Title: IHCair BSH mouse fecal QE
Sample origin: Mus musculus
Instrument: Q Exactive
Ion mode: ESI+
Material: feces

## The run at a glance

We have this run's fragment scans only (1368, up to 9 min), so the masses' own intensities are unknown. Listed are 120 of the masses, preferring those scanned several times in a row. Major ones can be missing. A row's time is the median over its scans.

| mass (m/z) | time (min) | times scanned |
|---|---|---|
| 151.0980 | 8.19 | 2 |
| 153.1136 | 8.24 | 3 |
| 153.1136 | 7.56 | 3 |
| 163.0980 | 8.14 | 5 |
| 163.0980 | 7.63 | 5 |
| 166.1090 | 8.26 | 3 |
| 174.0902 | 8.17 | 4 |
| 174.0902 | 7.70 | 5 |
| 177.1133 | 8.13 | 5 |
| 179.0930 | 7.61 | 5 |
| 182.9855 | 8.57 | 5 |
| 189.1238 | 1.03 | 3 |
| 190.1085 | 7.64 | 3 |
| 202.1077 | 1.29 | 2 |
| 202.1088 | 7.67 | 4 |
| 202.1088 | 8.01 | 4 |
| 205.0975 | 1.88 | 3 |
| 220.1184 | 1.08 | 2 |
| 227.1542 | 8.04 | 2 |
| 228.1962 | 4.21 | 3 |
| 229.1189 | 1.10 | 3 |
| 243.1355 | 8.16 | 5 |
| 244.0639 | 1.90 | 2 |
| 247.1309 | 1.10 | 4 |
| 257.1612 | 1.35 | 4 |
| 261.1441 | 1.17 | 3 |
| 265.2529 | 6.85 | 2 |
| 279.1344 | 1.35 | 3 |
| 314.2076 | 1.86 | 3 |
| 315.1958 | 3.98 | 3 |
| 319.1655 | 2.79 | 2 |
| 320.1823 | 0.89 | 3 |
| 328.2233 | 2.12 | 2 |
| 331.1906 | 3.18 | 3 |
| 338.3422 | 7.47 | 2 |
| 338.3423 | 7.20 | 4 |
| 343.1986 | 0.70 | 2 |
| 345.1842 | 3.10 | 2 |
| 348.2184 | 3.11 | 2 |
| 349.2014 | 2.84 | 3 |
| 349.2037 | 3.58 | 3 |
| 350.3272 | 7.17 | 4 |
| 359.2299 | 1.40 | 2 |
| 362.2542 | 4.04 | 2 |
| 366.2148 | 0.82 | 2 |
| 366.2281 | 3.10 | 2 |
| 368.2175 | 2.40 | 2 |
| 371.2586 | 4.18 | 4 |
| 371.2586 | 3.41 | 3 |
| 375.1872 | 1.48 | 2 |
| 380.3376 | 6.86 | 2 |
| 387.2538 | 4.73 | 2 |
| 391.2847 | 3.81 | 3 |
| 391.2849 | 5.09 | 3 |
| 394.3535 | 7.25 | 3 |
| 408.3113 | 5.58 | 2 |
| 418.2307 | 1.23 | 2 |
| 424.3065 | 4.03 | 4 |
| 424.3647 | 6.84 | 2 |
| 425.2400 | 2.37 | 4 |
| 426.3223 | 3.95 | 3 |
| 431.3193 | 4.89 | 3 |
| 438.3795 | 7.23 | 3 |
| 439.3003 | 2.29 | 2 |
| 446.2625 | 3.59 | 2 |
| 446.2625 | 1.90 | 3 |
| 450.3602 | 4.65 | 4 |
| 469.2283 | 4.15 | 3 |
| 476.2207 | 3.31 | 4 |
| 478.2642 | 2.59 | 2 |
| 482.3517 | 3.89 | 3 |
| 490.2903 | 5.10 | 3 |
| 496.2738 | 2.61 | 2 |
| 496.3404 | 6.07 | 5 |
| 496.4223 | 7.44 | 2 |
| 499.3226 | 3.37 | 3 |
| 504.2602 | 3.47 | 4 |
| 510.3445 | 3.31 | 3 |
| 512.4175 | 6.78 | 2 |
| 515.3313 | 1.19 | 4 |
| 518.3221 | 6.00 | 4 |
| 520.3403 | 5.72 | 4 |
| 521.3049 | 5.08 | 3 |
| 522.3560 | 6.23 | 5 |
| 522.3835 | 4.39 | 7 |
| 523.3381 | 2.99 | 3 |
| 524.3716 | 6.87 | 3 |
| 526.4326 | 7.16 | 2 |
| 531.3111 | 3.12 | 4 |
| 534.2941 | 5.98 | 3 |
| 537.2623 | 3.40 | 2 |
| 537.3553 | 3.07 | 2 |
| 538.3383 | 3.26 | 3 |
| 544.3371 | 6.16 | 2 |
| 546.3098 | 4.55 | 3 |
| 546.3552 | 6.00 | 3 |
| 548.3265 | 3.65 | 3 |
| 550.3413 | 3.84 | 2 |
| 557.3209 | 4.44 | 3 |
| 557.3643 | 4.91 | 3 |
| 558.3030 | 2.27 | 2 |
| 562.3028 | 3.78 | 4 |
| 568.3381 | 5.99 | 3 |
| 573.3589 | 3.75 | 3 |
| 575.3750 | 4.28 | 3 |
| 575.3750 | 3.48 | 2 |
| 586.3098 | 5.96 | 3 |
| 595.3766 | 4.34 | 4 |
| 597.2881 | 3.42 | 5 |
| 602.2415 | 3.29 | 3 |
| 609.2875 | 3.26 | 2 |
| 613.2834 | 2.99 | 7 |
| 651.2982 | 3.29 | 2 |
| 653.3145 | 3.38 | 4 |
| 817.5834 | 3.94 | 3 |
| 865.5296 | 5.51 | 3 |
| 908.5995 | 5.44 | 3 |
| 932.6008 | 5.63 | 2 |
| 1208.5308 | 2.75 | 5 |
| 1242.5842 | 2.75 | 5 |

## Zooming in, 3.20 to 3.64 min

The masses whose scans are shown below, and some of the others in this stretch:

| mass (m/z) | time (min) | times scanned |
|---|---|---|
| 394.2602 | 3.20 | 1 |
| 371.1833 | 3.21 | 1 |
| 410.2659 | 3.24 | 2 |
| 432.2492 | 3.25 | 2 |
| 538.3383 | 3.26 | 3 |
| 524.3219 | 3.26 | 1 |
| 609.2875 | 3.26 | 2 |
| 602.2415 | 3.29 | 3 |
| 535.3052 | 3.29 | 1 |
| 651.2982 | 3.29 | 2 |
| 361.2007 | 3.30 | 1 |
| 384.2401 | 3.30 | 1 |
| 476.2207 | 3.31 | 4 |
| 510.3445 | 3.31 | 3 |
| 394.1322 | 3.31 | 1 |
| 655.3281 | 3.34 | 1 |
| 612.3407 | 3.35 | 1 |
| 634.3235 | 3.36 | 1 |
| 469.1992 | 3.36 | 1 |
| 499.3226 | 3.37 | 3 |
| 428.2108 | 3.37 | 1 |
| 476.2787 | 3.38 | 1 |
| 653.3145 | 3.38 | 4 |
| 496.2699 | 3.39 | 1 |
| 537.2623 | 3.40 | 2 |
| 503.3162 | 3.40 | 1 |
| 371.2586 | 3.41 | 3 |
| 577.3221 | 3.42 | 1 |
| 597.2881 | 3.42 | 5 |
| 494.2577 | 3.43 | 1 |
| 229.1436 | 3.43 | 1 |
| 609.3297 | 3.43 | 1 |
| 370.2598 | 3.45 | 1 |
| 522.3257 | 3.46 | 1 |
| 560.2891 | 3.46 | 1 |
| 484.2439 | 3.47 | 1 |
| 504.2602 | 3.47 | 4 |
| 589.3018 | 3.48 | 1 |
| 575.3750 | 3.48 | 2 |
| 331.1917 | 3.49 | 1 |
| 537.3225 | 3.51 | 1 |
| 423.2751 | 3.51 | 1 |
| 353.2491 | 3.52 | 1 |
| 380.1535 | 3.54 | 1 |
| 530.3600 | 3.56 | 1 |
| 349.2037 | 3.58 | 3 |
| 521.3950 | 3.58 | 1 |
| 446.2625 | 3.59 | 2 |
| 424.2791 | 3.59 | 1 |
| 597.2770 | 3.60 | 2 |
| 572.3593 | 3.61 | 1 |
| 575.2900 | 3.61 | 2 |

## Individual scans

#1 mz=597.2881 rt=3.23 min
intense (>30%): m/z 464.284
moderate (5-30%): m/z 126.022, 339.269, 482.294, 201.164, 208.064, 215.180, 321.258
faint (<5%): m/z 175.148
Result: Composition C26H49N2O9S2+; not identified further.

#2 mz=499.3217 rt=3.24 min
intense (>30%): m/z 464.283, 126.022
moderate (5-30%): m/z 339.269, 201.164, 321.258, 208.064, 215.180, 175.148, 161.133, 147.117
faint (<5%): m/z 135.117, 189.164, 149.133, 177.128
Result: Ion formula probably C26H47N2O5S+. (p = 0.65). Class: Steroids and steroid derivatives.
Possible structures (probability): 9% CC(CCC(=O)NCCS(=O)(=O)O)C1CCC2C3CC=C4CC(O)CCC4(C)C3CCC12C as [M+NH4]+ | 3% CC(CCC(=O)NCCS(=O)(=O)O)C1CCC2C3C(O)CC4CC=CCC4(C)C3CCC12C as [M+NH4]+ (in silico) | 3% CC(CCC(=O)NCCS(=O)(=O)O)C1CCC2C3C(O)CC4CC(N)CCC4(C)C3CCC12C as [M+H]+ | 85% other
Fragment ions: 464.283 C26H42NO4S+ (loss of H2O + NH3) | 339.269 C24H35O+ | 215.180 C16H23+ | 208.064 C7H14NO4S+ | 201.164 C15H21+ | 189.164 C14H21+ | 177.128 C12H17O+ | 175.148 C13H19+ | 161.133 C12H17+ | 149.133 C11H17+ | 147.117 C11H15+ | 135.117 C10H15+ | 126.022 C2H8NO3S+

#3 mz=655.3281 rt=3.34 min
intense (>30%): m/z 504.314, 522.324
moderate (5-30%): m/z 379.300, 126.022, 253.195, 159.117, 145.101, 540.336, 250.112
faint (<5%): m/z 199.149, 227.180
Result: Likely formula C29H51NO10S2 ([M+NH4]+, ion C29H55N2O10S2+). (p = 0.92). Class: Steroids and steroid derivatives.
Possible structures for C29H51NO10S2 [M+NH4]+ (probability): 12% CC(CCCC(C)C1CCC2C3C(O)CC4CC(OS(=O)(=O)O)CCC4(C)C3CC(O)C12C)C(=O)NCCS(=O)(=O)O (in silico) | 5% CC(CCCC(C)C1CCC2C3C(OS(=O)(=O)O)CC4CC(O)CCC4(C)C3CC(O)C12C)C(=O)NCCS(=O)(=O)O (in silico) | 83% other
Fragment ions: 253.195 C19H25+ | 250.112 C10H20NO4S+ | 227.180 C17H23+ | 199.149 C15H19+ | 159.117 C12H15+ | 145.101 C11H13+ | 126.022 C2H8NO3S+

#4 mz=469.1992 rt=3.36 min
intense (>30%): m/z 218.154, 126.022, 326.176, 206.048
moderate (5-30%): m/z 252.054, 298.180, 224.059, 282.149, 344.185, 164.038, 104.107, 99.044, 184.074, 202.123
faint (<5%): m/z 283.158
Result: By mass alone: 104.107 C5H14NO+, 99.044 C5H7O2+.

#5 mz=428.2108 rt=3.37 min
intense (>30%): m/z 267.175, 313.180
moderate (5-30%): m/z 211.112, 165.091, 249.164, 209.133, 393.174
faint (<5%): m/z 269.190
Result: Composition C21H34NO6S+; not identified further. This scan alone may not settle the call. (p = 0.91).
Fragment ions: 393.174 C21H29O5S+ (loss of H2O + NH3) | 313.180 C20H25O3+ | 269.190 C19H25O+ | 267.175 C19H23O+ | 249.164 C19H21+ | 211.112 C15H15O+ | 209.133 C16H17+ | 165.091 C10H13O2+

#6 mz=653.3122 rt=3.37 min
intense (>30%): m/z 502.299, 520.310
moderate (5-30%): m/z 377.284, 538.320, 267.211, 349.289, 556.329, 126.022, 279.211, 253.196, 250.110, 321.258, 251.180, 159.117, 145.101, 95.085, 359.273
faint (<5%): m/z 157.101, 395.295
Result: By mass alone: 159.117 C12H15+, 145.101 C11H13+, 95.085 C7H11+.

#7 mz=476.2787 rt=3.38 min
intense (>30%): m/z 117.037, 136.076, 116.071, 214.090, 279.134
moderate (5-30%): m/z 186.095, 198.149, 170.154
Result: Ranked ion formulas (unconfirmed): C22H42N3O6S+ 0.14. By mass alone: 136.076 C8H10NO+, 116.071 C5H10NO2+. Commonly read as 136.076 (tyrosine immonium), though other structures fit.

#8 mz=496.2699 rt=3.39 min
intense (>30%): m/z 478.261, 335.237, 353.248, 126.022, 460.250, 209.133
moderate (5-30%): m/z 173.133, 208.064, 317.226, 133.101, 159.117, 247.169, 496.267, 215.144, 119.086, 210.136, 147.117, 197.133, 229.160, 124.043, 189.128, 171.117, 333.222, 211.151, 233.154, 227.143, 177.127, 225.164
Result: Likely formula C26H41NO6S ([M+H]+, ion C26H42NO6S+). (p = 0.81). Class: Steroids and steroid derivatives.
Possible structures for C26H41NO6S [M+H]+ (probability): 16% CC(CCC(=O)NCCS(=O)(=O)O)C1CCC2C3C(O)CC4=CC(=O)CCC4(C)C3CCC12C | 4% CC(CCC(=O)NCCS(=O)(=O)O)C1CCC2C3CCC4CC(=O)CCC4(C)C3=CC(O)C12C (in silico) | 80% other
Fragment ions: 478.261 C26H40NO5S+ (loss of H2O) | 353.248 C24H33O2+ | 335.237 C24H31O+ | 333.222 C24H29O+ | 317.226 C24H29+ | 247.169 C16H23O2+ | 233.154 C15H21O2+ | 227.143 C16H19O+ | 225.164 C17H21+ | 215.144 C15H19O+ | 209.133 C16H17+ | 208.064 C7H14NO4S+ | 197.133 C15H17+ | 189.128 C13H17O+ | 177.127 C12H17O+ | 173.133 C13H17+ | 171.117 C13H15+ | 159.117 C12H15+ | 147.117 C11H15+ | 133.101 C10H13+ | 126.022 C2H8NO3S+ | 124.043 C3H10NO2S+ | 119.086 C9H11+

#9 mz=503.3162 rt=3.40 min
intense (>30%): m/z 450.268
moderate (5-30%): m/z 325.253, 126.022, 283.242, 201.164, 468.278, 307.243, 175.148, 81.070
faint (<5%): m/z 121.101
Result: Tentatively CC(CC(=O)NCCS(=O)(=O)O)C1CCC2C3C(O)CC4CC(O)CCC4(C)C3CCC12C (C25H43NO6S, [M+NH4]+). (p = 0.60).
Possible structures for C25H43NO6S [M+NH4]+ (probability): 60% CC(CC(=O)NCCS(=O)(=O)O)C1CCC2C3C(O)CC4CC(O)CCC4(C)C3CCC12C | 8% CC(CC(=O)NCCS(=O)(=O)O)C1CCC2C1C(C)CC1C2C(O)CC2CC(O)CCC21C | 32% other
Fragment ions: 468.278 C25H42NO5S+ (loss of H2O + NH3) | 450.268 C25H40NO4S+ (loss of 2 H2O + NH3) | 325.253 C23H33O+ | 201.164 C15H21+ | 175.148 C13H19+ | 126.022 C2H8NO3S+ | 121.101 C9H13+ | 81.070 C6H9+

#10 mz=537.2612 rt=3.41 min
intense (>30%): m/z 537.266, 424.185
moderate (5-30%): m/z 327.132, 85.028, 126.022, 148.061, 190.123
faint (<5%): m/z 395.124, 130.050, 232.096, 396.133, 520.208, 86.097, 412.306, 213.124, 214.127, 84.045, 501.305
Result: By mass alone: 130.050 C5H8NO3+, 86.097 C5H12N+, 85.028 C4H5O2+.

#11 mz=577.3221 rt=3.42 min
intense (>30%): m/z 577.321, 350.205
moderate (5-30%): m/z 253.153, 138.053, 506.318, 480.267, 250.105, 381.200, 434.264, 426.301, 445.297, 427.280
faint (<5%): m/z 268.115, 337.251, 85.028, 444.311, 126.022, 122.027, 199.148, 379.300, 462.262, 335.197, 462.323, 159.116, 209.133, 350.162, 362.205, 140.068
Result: By mass alone: 159.116 C12H15+, 85.028 C4H5O2+.

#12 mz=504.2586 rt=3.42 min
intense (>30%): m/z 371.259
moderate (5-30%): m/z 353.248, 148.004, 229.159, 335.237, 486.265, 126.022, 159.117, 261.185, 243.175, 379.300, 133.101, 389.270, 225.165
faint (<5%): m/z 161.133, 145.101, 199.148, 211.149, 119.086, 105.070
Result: By mass alone: 159.117 C12H15+, 133.101 C10H13+.

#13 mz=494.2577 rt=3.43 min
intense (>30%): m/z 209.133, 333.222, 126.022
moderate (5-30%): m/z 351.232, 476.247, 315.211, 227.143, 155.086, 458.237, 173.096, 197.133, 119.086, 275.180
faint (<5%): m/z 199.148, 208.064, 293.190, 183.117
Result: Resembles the [M+H]+ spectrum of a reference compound (CC(CCC(=O)NCCS(=O)(=O)O)C1CCC2C3C=CC4CC(=O)CCC4(C)C3CC(O)C12C, m/z 496.2727); the precursor differs by -H2. Ion C26H40NO6S+, neutral C26H39NO6S. The scaffold is a hypothesis.
Fragment ions: 476.247 C26H38NO5S+ (loss of H2O) | 458.237 C26H36NO4S+ (loss of 2 H2O) | 351.232 C24H31O2+ | 333.222 C24H29O+ | 315.211 C24H27+ | 227.143 C16H19O+ | 209.133 C16H17+ | 208.064 C7H14NO4S+ | 199.148 C15H19+ | 197.133 C15H17+ | 183.117 C14H15+ | 173.096 C12H13O+ | 155.086 C12H11+ | 126.022 C2H8NO3S+ | 119.086 C9H11+

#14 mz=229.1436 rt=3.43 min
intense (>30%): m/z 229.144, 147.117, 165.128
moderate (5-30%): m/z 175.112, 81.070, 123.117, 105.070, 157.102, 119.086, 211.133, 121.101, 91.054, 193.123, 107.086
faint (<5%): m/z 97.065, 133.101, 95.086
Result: [M+H]+ of C12H20O4. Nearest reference: FA 12:2;O2; the fit is partial.
Fragment ions: 229.144 C12H21O4+ (precursor) | 193.123 C12H17O2+ (loss of 2 H2O) | 175.112 C12H15O+ (loss of 3 H2O) | 165.128 C11H17O+ (loss of CH2O2 + H2O) | 157.102 C12H13+ | 147.117 C11H15+ | 133.101 C10H13+ | 123.117 C9H15+ (loss of C3H6O4) | 121.101 C9H13+ (loss of C3H8O4) | 119.086 C9H11+ | 107.086 C8H11+ (loss of C4H10O4) | 105.070 C8H9+ | 97.065 C6H9O+ (loss of C6H12O3) | 95.086 C7H11+ (loss of C5H10O4) | 91.054 C7H7+ | 81.070 C6H9+ (loss of C6H12O4)

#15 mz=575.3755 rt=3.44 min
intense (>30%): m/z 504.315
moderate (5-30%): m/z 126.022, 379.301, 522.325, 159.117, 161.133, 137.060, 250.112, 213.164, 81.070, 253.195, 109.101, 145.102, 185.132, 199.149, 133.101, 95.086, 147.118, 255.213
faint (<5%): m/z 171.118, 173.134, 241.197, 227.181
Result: [M+NH4]+ of C29H51NO7S; a weak lead is CC(CCCC(C)C1CCC2C3C(O)CC4CC(O)CCC4(C)C3CC(O)C12C)C(=O)NCCS(=O)(=O)O or something close to it. (p = 0.52).
Possible structures for C29H51NO7S [M+NH4]+ (probability): 14% CC(CCCC(C)C1CCC2C3C(O)CC4CC(O)CCC4(C)C3CC(O)C12C)C(=O)NCCS(=O)(=O)O | 3% CC(CCCC(C)C1CCC2C3C(O)CC4CC(O)CC(O)C4(C)C3CCC12C)C(=O)NCCS(=O)(=O)O | 83% other
Fragment ions: 522.325 C29H48NO5S+ (loss of 2 H2O + NH3) | 504.315 C29H46NO4S+ | 255.213 C16H31S+ | 253.195 C19H25+ | 250.112 C10H20NO4S+ | 213.164 C16H21+ | 199.149 C15H19+ | 185.132 C14H17+ | 173.134 C13H17+ | 171.118 C13H15+ | 161.133 C12H17+ | 159.117 C12H15+ | 147.118 C11H15+ | 145.102 C11H13+ | 137.060 C8H9O2+ | 133.101 C10H13+ | 126.022 C2H8NO3S+ | 109.101 C8H13+ | 95.086 C7H11+ | 81.070 C6H9+

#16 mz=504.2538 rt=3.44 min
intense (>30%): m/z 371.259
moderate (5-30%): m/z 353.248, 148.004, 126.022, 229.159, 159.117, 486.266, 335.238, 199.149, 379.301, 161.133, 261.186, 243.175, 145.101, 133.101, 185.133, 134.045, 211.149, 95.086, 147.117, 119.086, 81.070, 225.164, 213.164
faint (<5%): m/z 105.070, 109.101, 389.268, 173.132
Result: Ranked ion formulas (unconfirmed): C26H38N3O5S+ 0.10. By mass alone: 161.133 C12H17+, 159.117 C12H15+, 147.117 C11H15+, 145.101 C11H13+, 133.101 C10H13+, 119.086 C9H11+, 95.086 C7H11+, 81.070 C6H9+.

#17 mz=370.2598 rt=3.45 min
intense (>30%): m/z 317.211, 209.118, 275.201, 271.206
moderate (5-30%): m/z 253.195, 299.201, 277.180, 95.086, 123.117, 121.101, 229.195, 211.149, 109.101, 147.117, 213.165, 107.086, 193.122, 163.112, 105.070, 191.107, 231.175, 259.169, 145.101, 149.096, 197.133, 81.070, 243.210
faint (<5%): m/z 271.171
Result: Likely formula C20H32O5 ([M+NH4]+, ion C20H36NO5+). (p = 0.95).
Fragment ions: 317.211 C20H29O3+ (loss of 2 H2O + NH3) | 299.201 C20H27O2+ | 277.180 C17H25O3+ | 275.201 C18H27O2+ | 271.206 C19H27O+ | 271.171 C18H23O2+ | 259.169 C17H23O2+ | 253.195 C19H25+ | 243.210 C18H27+ | 229.195 C17H25+ | 209.118 C12H17O3+ (loss of C8H19NO2) | 197.133 C15H17+ | 193.122 C12H17O2+ (loss of C8H19NO3) | 191.107 C12H15O2+ | 163.112 C11H15O+ | 149.096 C10H13O+ | 147.117 C11H15+ | 145.101 C11H13+ | 123.117 C9H15+ | 121.101 C9H13+ | 109.101 C8H13+ | 107.086 C8H11+ | 105.070 C8H9+ | 95.086 C7H11+ | 81.070 C6H9+

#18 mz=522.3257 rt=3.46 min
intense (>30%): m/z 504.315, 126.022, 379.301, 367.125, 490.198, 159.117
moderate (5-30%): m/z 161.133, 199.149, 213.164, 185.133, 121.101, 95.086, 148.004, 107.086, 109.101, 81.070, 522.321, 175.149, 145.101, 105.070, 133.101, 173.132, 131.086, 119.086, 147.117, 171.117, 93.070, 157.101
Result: Appears at about the same time as scan 15, and the two masses fit one molecule, C29H51NO7S, as [M+NH4]+ there and [M+H-2H2O]+ here. So this ion is probably C29H48NO5S+.
Fragment ions: 522.321 C29H48NO5S+ (precursor) | 504.315 C29H46NO4S+ (loss of H2O) | 379.301 C27H39O+ | 213.164 C16H21+ | 199.149 C15H19+ | 185.133 C14H17+ | 175.149 C13H19+ | 173.132 C13H17+ | 171.117 C13H15+ | 161.133 C12H17+ | 159.117 C12H15+ | 157.101 C12H13+ | 147.117 C11H15+ | 145.101 C11H13+ | 133.101 C10H13+ | 131.086 C10H11+ | 126.022 C2H8NO3S+ | 121.101 C9H13+ | 119.086 C9H11+ | 109.101 C8H13+ | 107.086 C8H11+ | 105.070 C8H9+ | 95.086 C7H11+ | 93.070 C7H9+ | 81.070 C6H9+

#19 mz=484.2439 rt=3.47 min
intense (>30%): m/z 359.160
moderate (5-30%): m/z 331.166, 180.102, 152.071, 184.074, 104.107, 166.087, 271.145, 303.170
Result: Likely formula C26H33N3O6 ([M+H]+, ion C26H34N3O6+). (p = 0.91). Class: Tetrapyrroles and derivatives.
Fragment ions: 359.160 C19H23N2O5+ (loss of C7H11NO) | 331.166 C18H23N2O4+ (loss of C8H11NO2) | 303.170 C17H23N2O3+ (loss of C9H11NO3) | 271.145 C16H19N2O2+ | 180.102 C10H14NO2+ | 166.087 C9H12NO2+ | 152.071 C8H10NO2+ | 104.107 C5H14NO+

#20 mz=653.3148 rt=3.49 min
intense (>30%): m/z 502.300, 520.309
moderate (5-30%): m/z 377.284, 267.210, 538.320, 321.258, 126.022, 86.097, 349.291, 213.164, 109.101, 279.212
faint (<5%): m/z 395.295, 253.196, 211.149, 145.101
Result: By mass alone: 109.101 C8H13+, 86.097 C5H12N+.

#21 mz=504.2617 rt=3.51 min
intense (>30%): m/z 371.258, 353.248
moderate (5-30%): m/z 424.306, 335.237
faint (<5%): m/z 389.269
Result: Ion formula probably C24H42NO8S+.

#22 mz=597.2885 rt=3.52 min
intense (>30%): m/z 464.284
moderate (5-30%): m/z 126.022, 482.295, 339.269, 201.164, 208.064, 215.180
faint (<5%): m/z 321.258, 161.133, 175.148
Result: Composition C26H49N2O9S2+; not identified further.

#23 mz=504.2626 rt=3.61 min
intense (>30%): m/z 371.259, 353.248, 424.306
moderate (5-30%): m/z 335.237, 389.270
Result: Ion formula probably C24H42NO8S+.

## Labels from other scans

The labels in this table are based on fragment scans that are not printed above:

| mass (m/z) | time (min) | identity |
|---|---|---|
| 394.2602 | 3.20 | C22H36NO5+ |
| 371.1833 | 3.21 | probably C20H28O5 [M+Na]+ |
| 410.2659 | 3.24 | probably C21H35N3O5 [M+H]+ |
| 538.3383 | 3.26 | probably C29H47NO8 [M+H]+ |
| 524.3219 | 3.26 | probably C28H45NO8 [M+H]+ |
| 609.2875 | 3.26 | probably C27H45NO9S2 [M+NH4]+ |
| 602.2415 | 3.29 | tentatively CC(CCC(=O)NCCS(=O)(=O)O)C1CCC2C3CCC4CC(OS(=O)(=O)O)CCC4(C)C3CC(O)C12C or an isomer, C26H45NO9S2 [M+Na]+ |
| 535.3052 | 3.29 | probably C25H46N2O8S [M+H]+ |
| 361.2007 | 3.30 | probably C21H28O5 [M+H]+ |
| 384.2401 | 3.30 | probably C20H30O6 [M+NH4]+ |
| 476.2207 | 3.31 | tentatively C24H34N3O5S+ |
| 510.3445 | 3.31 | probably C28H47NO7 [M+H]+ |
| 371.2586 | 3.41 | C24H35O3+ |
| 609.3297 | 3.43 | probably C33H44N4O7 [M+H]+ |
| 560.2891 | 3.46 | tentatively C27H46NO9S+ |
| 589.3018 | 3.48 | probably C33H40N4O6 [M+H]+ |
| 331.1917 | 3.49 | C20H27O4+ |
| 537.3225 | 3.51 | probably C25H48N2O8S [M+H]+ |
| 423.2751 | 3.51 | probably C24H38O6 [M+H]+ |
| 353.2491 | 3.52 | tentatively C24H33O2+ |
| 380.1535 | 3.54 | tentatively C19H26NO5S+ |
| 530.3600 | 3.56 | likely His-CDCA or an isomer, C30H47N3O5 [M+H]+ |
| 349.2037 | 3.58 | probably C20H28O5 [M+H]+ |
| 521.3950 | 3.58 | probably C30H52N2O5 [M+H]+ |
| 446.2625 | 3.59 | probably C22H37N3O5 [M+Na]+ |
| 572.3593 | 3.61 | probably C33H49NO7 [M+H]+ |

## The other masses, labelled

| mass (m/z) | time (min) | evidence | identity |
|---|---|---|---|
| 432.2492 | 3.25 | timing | probably [M+Na]+ of the molecule that gives 410.2659 (C21H35N3O5) |
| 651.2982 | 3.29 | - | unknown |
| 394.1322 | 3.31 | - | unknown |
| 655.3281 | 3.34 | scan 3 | probably C29H51NO10S2 [M+NH4]+ |
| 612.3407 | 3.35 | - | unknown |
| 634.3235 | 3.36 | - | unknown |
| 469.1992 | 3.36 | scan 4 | unknown |
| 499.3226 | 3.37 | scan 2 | tentatively C26H47N2O5S+ |
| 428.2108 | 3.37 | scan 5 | probably C21H34NO6S+ |
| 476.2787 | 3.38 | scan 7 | unknown |
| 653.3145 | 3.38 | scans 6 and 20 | unknown |
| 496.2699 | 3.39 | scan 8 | probably C26H41NO6S [M+H]+ |
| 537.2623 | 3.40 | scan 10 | unknown |
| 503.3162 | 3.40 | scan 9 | tentatively CC(CC(=O)NCCS(=O)(=O)O)C1CCC2C3C(O)CC4CC(O)CCC4(C)C3CCC12C, C25H43NO6S [M+NH4]+ |
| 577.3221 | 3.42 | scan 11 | unknown |
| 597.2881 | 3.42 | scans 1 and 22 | probably C26H49N2O9S2+ |
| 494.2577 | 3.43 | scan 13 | probably C26H39NO6S [M+H]+ |
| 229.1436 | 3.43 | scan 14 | tentatively FA 12:2;O2 or an isomer, C12H20O4 [M+H]+ |
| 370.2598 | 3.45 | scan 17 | probably C20H32O5 [M+NH4]+ |
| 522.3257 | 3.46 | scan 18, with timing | probably [M+H-2H2O]+ of the molecule that gives 575.3750 (C29H51NO7S) |
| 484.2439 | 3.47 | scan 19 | probably C26H33N3O6 [M+H]+ |
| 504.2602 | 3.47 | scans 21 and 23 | tentatively C24H42NO8S+ |
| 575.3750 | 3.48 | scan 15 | tentatively CC(CCCC(C)C1CCC2C3C(O)CC4CC(O)CCC4(C)C3CC(O)C12C)C(=O)NCCS(=O)(=O)O or an isomer, C29H51NO7S [M+NH4]+ |
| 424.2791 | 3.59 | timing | probably [M+H]+ of the molecule that gives 446.2625 (C22H37N3O5) |
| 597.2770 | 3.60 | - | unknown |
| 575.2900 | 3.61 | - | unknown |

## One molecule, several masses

- At 3.24 min, 2 masses probably come from one molecule, C21H35N3O5: 410.2659 [M+H]+ and 432.2492 [M+Na]+.
- At 3.48 min, 2 masses probably come from one molecule, tentatively CC(CCCC(C)C1CCC2C3C(O)CC4CC(O)CCC4(C)C3CC(O)C12C)C(=O)NCCS(=O)(=O)O or an isomer (C29H51NO7S): 575.3750 [M+NH4]+ and 522.3257 [M+H-2H2O]+.
- At 3.59 min, 2 masses probably come from one molecule, C22H37N3O5: 446.2625 [M+Na]+ and 424.2791 [M+H]+.